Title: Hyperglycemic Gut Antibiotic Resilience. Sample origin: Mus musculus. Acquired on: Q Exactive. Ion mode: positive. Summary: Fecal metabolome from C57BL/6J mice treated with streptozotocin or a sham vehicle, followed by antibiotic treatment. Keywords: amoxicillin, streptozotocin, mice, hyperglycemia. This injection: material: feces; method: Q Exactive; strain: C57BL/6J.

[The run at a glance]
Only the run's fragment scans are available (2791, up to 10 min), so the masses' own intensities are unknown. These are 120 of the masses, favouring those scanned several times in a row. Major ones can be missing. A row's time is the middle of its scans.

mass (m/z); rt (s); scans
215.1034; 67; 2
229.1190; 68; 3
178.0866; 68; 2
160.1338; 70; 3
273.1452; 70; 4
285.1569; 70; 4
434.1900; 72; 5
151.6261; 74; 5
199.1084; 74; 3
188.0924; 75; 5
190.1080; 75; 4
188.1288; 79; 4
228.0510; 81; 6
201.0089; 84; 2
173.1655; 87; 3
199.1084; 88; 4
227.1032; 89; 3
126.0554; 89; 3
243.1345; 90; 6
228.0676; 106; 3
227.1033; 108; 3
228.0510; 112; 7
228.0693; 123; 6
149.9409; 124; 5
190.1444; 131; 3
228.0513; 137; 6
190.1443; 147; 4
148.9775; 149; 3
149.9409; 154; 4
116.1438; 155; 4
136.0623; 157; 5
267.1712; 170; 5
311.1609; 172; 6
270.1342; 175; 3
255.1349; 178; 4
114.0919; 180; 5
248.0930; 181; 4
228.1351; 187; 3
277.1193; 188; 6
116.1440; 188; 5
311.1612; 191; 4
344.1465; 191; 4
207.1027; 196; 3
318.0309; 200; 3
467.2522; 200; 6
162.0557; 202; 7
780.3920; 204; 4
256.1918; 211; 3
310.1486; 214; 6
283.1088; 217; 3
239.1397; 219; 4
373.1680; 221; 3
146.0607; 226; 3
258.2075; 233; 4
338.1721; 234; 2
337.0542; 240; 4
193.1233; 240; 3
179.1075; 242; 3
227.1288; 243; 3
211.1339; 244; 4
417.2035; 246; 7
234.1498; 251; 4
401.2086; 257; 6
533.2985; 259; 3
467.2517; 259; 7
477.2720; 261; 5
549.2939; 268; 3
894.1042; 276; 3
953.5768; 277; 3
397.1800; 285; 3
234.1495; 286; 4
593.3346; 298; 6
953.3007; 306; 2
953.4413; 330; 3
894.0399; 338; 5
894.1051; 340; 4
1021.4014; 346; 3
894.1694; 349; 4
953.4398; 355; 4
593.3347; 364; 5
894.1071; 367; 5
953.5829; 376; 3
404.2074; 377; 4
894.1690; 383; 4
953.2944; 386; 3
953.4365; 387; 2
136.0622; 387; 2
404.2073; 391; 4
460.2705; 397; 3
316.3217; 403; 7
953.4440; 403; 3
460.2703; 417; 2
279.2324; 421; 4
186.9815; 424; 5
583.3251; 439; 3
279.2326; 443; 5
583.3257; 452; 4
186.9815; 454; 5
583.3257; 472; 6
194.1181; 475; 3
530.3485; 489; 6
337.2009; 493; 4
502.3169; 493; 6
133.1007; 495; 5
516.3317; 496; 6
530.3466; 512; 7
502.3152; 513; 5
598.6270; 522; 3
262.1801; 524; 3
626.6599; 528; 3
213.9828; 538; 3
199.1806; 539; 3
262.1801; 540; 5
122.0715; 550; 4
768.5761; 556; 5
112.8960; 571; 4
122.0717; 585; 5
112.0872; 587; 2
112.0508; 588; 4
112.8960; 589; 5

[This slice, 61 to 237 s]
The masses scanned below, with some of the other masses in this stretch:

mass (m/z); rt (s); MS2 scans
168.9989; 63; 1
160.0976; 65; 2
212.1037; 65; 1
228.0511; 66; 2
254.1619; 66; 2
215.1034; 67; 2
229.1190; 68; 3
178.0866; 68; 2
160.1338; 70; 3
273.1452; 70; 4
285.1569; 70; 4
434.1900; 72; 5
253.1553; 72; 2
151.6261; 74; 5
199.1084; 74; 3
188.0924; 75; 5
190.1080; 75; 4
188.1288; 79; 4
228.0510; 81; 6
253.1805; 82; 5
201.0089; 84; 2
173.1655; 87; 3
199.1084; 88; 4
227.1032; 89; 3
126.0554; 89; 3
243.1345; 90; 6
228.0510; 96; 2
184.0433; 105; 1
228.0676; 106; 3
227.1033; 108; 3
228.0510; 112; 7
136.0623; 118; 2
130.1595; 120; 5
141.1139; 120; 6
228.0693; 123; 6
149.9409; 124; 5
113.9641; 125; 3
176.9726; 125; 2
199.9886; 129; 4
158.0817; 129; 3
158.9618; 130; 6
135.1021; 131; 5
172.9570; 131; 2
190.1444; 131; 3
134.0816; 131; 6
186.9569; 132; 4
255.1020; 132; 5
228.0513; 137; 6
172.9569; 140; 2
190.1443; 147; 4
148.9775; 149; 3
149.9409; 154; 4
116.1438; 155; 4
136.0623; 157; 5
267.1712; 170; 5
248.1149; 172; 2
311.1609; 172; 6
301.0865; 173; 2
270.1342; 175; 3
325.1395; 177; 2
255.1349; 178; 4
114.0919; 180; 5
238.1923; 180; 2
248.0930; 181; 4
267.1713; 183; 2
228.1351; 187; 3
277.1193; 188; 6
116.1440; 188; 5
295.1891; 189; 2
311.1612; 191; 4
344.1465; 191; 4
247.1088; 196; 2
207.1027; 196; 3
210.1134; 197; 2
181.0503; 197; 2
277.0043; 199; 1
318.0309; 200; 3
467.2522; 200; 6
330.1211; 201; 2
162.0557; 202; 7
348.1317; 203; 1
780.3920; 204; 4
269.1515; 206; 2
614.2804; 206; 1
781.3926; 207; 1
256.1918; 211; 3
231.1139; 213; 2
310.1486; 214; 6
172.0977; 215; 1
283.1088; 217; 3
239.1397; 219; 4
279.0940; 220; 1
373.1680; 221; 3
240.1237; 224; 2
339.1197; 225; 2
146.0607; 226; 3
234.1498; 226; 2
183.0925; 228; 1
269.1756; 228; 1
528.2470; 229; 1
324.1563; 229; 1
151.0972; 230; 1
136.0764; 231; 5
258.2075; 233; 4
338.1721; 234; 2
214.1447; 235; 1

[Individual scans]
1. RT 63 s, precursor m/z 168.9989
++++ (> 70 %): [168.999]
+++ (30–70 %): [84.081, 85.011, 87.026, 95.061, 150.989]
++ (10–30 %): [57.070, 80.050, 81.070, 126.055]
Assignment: Mass differences fit H2O to 150.989.

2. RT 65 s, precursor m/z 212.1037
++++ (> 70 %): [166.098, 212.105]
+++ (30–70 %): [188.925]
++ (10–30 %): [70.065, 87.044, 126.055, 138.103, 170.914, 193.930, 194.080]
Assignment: Mass differences fit CH2O2 to 166.098, C2H2O3 to 138.103. Low-mass fragments fit 87.044 C4H7O2+, 70.065 C4H8N+.

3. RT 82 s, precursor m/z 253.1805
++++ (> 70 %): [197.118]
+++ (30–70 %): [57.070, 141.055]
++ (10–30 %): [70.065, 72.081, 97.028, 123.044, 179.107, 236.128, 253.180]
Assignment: Mass differences fit C4H8 to 197.118. Low-mass fragments fit 72.081 C4H10N+, 57.070 C4H9+.

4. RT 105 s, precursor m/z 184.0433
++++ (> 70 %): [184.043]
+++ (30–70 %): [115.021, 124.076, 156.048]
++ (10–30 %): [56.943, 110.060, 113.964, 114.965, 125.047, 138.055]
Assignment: Ion formula probably C8H10NO2S+.
Peak formulas, by exact mass: 110.060 C6H8NO+ (C2H2OS lost) | 113.964 C3NO2S+ (C5H10 lost) | 115.021 C5H7OS+ (C3H3NO lost) | 124.076 C7H10NO+ (COS lost) | 125.047 C6H7NO2+• | 138.055 C7H8NO2+ (CH2S lost) | 156.048 C7H10NOS+ (CO lost) | 184.043 C8H10NO2S+ precursor

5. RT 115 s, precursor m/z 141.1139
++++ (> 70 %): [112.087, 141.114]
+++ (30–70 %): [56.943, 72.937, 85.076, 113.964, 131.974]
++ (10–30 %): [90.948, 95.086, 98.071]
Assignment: [M+H]+ of C6H12N4; best candidate, uncertain: Methenamine, C1N2CN3CN1CN(C2)C3. Some main peaks are unassigned, so the spectrum may be mixed.

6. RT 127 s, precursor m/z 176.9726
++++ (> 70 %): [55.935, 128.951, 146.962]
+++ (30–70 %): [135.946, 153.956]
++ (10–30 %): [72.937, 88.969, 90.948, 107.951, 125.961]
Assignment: Reads as inorganic or metal-containing ion.

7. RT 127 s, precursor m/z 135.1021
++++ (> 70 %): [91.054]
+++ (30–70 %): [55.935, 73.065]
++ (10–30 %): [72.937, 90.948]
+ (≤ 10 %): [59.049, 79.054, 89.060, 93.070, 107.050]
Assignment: The ion is C6H15O3+. Some main peaks are unassigned, so the spectrum may be mixed.

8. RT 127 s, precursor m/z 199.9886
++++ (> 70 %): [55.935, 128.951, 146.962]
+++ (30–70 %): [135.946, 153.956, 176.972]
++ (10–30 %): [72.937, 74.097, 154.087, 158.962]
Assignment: Reads as inorganic or metal-containing ion.

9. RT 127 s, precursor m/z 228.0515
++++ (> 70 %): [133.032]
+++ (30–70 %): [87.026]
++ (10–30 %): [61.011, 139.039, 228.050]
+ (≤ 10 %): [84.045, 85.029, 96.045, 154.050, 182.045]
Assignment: Ion formula probably C9H10NO6+. This scan alone may not settle the call. Some main peaks are unassigned, so the spectrum may be mixed.

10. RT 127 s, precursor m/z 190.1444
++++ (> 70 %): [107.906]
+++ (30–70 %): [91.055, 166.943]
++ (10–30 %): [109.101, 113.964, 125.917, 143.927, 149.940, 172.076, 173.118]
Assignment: Likely formula C9H19NO3 ([M+H]+, ion C9H20NO3+).

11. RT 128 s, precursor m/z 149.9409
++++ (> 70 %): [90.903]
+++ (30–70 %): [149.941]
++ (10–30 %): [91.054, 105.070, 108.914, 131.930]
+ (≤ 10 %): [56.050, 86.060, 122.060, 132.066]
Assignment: Probably not a sample metabolite as such: iron adduct ion, FeC2H5NOCl+.

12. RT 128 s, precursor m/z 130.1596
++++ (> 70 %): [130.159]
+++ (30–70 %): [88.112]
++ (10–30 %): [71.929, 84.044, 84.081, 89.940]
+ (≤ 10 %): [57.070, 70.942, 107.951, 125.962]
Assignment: Ion formula probably C8H20N+.

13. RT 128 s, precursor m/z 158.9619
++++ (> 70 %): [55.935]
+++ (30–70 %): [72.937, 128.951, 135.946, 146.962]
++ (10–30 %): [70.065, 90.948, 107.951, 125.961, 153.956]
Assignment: Reads as salt cluster ion.

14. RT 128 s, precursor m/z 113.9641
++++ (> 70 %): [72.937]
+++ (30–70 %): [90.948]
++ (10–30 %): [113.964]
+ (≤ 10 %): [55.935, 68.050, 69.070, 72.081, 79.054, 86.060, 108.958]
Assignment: Probably not a sample metabolite as such: iron adduct ion, FeC2H4NO+.

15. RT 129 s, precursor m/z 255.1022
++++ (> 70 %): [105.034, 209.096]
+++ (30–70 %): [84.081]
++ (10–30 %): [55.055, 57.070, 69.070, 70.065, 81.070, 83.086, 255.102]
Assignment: Mass differences fit CH2O2 to 209.096. Low-mass fragments fit 84.081 C5H10N+, 83.086 C6H11+, 81.070 C6H9+, 70.065 C4H8N+, 69.070 C5H9+, 57.070 C4H9+, 55.055 C4H7+.

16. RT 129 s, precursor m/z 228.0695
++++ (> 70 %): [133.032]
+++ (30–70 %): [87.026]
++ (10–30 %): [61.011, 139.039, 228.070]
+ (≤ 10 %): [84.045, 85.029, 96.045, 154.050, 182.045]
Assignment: Ion formula probably C10H14NO3S+.
Peak formulas, by exact mass: 61.011 C2H5S+ (C8H9NO3 lost) | 84.045 C4H6NO+ (C6H8O2S lost) | 85.029 C4H5O2+ (C6H9NOS lost) | 87.026 C4H7S+ (C6H7NO3 lost) | 96.045 C5H6NO+ (C5H8O2S lost) | 133.032 C5H9O2S+ (C5H5NO lost) | 139.039 C7H7O3+ (C3H7NS lost) | 154.050 C7H8NO3+ (C3H6S lost) | 228.070 C10H14NO3S+ precursor

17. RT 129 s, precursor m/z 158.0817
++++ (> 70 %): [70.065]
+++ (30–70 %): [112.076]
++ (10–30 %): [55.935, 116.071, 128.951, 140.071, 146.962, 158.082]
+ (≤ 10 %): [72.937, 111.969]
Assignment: Likely N-acetylproline, CC(=O)N1CCCC1C(=O)O (C7H11NO3, [M+H]+). Likely class: Carboxylic acids and derivatives.
Peak formulas, by exact mass: 70.065 C4H8N+ pyrrolinium (proline/pyrrolidine immonium) | 112.076 C6H10NO+ (CH2O2 lost) | 116.071 C5H10NO2+ (C2H2O lost) | 140.071 C7H10NO2+ (H2O lost) | 158.082 C7H12NO3+ precursor
Candidates for C7H11NO3 [M+H]+, with the chance of each: N-acetylproline, CC(=O)N1CCCC1C(=O)O: 83% | none of these: 17%

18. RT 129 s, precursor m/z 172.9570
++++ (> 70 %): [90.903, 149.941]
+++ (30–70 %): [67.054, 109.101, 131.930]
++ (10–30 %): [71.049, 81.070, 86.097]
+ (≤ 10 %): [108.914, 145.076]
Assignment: Probably not a sample metabolite as such: iron adduct ion, FeC4H6N2Cl+.

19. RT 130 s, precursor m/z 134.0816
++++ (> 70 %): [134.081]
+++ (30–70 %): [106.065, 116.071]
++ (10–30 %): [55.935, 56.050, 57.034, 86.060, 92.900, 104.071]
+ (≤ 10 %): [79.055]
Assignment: Likely formula C5H11NO3 ([M+H]+, ion C5H12NO3+).
Peak formulas, by exact mass: 56.050 C3H6N+ (C2H6O3 lost) | 57.034 C3H5O+ (C2H7NO2 lost) | 86.060 C4H8NO+ (CH4O2 lost) | 104.071 C4H10NO2+ (CH2O lost) | 116.071 C5H10NO2+ (H2O lost) | 134.081 C5H12NO3+ precursor
Candidates for C5H11NO3 [M+H]+, with the chance of each: [4-(hydroxymethyl)-1,3-oxazolidin-4-yl]methanol, OCC1(CO)COCN1: 34% | 6-amino-1,3-dioxepan-5-ol, NC1COCOCC1O: 4% | none of these: 62%

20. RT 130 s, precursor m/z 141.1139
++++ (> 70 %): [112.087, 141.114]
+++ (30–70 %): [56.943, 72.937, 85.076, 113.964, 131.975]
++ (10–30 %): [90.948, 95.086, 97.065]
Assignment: [M+H]+ of C6H12N4; best candidate, uncertain: Methenamine, C1N2CN3CN1CN(C2)C3. Some main peaks are unassigned, so the spectrum may be mixed.

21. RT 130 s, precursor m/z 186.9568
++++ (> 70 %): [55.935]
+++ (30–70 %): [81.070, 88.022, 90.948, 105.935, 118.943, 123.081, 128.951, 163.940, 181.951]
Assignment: Reads as inorganic or metal-containing ion.

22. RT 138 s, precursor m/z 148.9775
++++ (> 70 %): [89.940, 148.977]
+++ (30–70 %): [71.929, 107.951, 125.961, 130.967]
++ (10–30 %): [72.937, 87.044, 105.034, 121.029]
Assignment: Reads as inorganic or metal-containing ion.

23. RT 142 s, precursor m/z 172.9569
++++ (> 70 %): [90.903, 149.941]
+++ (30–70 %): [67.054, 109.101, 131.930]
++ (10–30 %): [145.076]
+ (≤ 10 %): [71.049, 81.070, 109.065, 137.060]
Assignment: Probably not a sample metabolite as such: iron adduct ion, FeC4H6N2Cl+.

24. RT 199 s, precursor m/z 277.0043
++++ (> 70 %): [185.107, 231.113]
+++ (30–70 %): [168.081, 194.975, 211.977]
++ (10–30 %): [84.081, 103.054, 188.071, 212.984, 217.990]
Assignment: Unassigned.

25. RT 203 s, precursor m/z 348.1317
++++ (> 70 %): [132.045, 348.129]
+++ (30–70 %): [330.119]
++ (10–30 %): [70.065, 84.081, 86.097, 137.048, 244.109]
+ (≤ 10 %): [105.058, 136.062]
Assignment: Mass differences fit H2O to 330.119. Low-mass fragments fit 86.097 C5H12N+, 84.081 C5H10N+, 70.065 C4H8N+.

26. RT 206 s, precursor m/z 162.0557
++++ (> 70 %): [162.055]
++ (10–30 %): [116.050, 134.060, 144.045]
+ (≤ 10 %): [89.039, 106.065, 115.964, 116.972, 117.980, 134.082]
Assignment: Likely formula C9H7NO2 ([M+H]+, ion C9H8NO2+). This scan alone may not settle the call.
Peak formulas, by exact mass: 89.039 C7H5+ (C2H3NO2 lost) | 106.065 C7H8N+ (C2O2 lost) | 116.050 C8H6N+ (CH2O2 lost) | 134.060 C8H8NO+ (CO lost) | 144.045 C9H6NO+ (H2O lost) | 162.055 C9H8NO2+ precursor
Candidates for C9H7NO2 [M+H]+, with the chance of each: 2,8-Quinolinediol, O=c1ccc2cccc(O)c2[nH]1: 20% | 2-iminochromen-6-ol, N=c1ccc2cc(O)ccc2o1: 9% | 5-hydroxy-2H-quinolin-3-one, O=C1C=c2c(O)cccc2=NC1: 9% | none of these: 62%

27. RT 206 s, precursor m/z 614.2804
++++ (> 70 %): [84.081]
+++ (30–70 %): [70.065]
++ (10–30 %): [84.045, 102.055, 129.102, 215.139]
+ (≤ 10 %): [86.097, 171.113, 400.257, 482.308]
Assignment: Low-mass fragments fit 102.055 C4H8NO2+, 86.097 C5H12N+, 84.081 C5H10N+, 84.045 C4H6NO+, 70.065 C4H8N+.

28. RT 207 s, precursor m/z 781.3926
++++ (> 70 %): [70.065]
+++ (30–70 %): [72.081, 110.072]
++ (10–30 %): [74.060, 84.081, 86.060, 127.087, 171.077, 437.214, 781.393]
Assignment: Low-mass fragments fit 171.077 C7H11N2O3+, 86.060 C4H8NO+, 84.081 C5H10N+, 74.060 C3H8NO+, 72.081 C4H10N+, 70.065 C4H8N+.

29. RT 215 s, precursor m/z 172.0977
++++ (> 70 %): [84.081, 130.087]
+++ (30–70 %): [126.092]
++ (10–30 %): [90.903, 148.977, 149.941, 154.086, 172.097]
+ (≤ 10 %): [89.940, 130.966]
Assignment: Likely formula C8H13NO3 ([M+H]+, ion C8H14NO3+).
Peak formulas, by exact mass: 84.081 C5H10N+ (C3H4O3 lost) | 126.092 C7H12NO+ (CH2O2 lost) | 130.087 C6H12NO2+ (C2H2O lost) | 154.086 C8H12NO2+ (H2O lost) | 172.097 C8H14NO3+ precursor

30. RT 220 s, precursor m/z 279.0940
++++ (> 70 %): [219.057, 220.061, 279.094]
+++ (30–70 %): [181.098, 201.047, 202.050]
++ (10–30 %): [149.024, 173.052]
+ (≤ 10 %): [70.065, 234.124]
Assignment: The ion is C18H16OP+. Some main peaks are unassigned, so the spectrum may be mixed.

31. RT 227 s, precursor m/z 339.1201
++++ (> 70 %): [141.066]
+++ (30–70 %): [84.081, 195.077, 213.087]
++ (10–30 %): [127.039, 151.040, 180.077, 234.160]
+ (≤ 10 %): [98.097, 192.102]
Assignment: Low-mass fragments fit 141.066 C6H9N2O2+, 98.097 C6H12N+, 84.081 C5H10N+.

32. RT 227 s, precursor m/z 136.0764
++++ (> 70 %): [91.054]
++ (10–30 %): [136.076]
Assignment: The ion is C8H10NO+. This scan alone may not settle the call.
Peak formulas, by exact mass: 91.054 C7H7+ (CH3NO lost) | 136.076 C8H10NO+ precursor

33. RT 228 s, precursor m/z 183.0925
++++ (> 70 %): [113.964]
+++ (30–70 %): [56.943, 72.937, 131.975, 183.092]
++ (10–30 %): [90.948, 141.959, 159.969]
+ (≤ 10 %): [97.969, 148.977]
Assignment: Reads as inorganic or metal-containing ion.

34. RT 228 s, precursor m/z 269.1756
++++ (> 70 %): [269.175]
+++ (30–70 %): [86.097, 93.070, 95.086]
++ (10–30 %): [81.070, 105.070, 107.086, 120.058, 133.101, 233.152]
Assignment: Low-mass fragments fit 133.101 C10H13+, 107.086 C8H11+, 105.070 C8H9+, 95.086 C7H11+, 93.070 C7H9+, 86.097 C5H12N+, 81.070 C6H9+.

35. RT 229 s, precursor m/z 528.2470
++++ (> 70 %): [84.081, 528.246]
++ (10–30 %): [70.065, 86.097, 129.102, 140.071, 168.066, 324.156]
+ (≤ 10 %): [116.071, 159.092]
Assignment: Low-mass fragments fit 159.092 C10H11N2+, 116.071 C5H10NO2+, 86.097 C5H12N+, 84.081 C5H10N+, 70.065 C4H8N+.

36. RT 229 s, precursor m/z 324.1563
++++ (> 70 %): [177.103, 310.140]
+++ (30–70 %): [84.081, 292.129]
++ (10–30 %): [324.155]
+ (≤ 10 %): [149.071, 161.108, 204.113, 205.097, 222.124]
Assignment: Ion formula probably C15H22N3O5+.
Peak formulas, by exact mass: 84.081 C5H10N+ | 149.071 C8H9N2O+ (C7H13NO4 lost) | 161.108 C10H13N2+ (C5H9NO5 lost) | 177.103 C10H13N2O+ (C5H9NO4 lost) | 204.113 C11H14N3O+ (C4H8O4 lost) | 205.097 C11H13N2O2+ (C4H9NO3 lost) | 222.124 C11H16N3O2+ (C4H6O3 lost) | 292.129 C14H18N3O4+ (CH4O lost) | 310.140 C14H20N3O5+ (CH2 lost) | 324.155 C15H22N3O5+ precursor

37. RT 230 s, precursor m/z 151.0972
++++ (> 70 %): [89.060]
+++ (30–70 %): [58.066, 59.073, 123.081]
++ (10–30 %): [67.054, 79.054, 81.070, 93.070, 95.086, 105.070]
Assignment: [M+H]+ of C6H14O4; best candidate, uncertain: Triethylene glycol, OCCOCCOCCO.

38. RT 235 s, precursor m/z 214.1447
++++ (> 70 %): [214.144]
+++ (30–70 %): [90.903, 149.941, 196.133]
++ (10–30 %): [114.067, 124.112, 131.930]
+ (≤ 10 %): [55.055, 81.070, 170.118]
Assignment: Ion formula probably C11H20NO3+.

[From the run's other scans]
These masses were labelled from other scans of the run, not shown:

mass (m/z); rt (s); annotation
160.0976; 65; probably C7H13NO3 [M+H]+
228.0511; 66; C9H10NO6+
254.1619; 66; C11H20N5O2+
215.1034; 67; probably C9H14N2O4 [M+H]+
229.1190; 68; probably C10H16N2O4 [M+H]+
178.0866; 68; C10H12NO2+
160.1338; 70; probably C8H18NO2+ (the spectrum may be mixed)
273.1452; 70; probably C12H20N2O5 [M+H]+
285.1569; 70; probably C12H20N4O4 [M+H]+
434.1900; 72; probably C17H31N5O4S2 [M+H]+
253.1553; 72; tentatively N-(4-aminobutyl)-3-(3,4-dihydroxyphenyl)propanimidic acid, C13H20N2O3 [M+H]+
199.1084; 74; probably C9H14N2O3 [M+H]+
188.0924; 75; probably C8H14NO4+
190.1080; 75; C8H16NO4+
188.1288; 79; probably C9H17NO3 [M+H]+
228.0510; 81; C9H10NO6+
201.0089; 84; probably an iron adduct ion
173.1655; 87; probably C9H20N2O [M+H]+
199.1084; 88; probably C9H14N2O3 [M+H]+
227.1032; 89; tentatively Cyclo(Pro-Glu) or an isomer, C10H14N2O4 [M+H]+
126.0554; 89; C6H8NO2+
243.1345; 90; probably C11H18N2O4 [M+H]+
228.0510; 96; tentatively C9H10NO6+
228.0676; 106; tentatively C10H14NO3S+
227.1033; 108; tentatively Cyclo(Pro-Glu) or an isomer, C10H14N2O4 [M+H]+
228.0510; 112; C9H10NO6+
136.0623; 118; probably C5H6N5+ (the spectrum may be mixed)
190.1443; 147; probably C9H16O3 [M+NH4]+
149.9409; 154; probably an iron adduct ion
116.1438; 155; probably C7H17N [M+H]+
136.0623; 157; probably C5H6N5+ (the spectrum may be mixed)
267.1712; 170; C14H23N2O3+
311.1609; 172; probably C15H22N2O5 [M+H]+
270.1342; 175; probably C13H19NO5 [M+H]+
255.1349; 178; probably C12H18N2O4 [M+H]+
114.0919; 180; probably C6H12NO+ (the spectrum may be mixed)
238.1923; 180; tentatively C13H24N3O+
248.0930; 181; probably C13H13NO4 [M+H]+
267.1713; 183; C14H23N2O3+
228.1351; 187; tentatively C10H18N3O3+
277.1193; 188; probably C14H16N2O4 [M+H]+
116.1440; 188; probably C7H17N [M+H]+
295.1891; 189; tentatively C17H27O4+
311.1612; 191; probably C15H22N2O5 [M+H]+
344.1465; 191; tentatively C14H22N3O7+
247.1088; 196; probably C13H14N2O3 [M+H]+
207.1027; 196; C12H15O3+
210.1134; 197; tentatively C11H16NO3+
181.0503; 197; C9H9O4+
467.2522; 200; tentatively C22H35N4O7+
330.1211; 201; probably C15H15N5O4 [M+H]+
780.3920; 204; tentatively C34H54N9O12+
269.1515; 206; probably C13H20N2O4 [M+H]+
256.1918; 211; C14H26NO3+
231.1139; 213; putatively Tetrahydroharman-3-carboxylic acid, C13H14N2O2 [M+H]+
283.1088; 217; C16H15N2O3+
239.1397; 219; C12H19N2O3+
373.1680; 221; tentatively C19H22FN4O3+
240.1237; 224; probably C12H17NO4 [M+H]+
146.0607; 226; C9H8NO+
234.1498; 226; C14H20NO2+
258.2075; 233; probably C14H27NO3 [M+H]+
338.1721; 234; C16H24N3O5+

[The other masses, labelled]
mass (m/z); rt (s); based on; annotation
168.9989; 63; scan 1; not assigned
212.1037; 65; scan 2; not assigned
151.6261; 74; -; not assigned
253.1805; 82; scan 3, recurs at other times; not assigned (perhaps background, or a peak's tail)
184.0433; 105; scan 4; tentatively C8H10NO2S+
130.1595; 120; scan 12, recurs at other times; tentatively C8H20N+ (perhaps background, or a peak's tail)
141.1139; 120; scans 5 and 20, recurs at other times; tentatively Methenamine, C6H12N4 [M+H]+ (the spectrum may be mixed), usually a lab contaminant (perhaps background, or a peak's tail)
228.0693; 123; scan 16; tentatively C10H14NO3S+
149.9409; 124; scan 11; probably an iron adduct ion
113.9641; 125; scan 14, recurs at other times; probably an iron adduct ion (perhaps background, or a peak's tail)
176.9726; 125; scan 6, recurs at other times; probably an inorganic or metal-containing ion (perhaps background, or a peak's tail)
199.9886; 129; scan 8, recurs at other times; probably an inorganic or metal-containing ion (perhaps background, or a peak's tail)
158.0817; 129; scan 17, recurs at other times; likely N-acetylproline, C7H11NO3 [M+H]+ (perhaps background, or a peak's tail)
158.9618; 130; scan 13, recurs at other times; probably a salt cluster ion (perhaps background, or a peak's tail)
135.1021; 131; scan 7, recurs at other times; probably C6H15O3+ (the spectrum may be mixed) (perhaps background, or a peak's tail)
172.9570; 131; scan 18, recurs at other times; probably an iron adduct ion (perhaps background, or a peak's tail)
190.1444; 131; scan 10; probably C9H19NO3 [M+H]+
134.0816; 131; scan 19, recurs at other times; probably C5H11NO3 [M+H]+ (perhaps background, or a peak's tail)
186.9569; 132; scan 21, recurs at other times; probably an inorganic or metal-containing ion (perhaps background, or a peak's tail)
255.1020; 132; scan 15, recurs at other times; not assigned (perhaps background, or a peak's tail)
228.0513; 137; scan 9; tentatively C9H10NO6+ (the spectrum may be mixed)
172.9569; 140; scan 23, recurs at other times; probably an iron adduct ion (perhaps background, or a peak's tail)
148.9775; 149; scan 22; probably an inorganic or metal-containing ion
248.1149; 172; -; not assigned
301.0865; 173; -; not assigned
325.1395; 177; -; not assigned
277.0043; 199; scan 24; not assigned
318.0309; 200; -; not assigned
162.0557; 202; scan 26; probably C9H7NO2 [M+H]+
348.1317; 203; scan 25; not assigned
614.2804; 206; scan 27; not assigned
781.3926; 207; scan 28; not assigned
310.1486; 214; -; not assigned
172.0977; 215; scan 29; probably C8H13NO3 [M+H]+
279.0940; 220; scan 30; probably C18H16OP+ (the spectrum may be mixed)
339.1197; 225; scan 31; not assigned
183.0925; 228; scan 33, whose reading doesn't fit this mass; not assigned
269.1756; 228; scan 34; not assigned
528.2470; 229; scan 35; not assigned
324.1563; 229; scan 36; tentatively C15H22N3O5+
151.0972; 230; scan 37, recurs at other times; tentatively Triethylene glycol, C6H14O4 [M+H]+, usually a lab contaminant (perhaps background, or a peak's tail)
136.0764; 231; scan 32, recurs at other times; probably C8H10NO+ (perhaps background, or a peak's tail)
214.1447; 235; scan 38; tentatively C11H20NO3+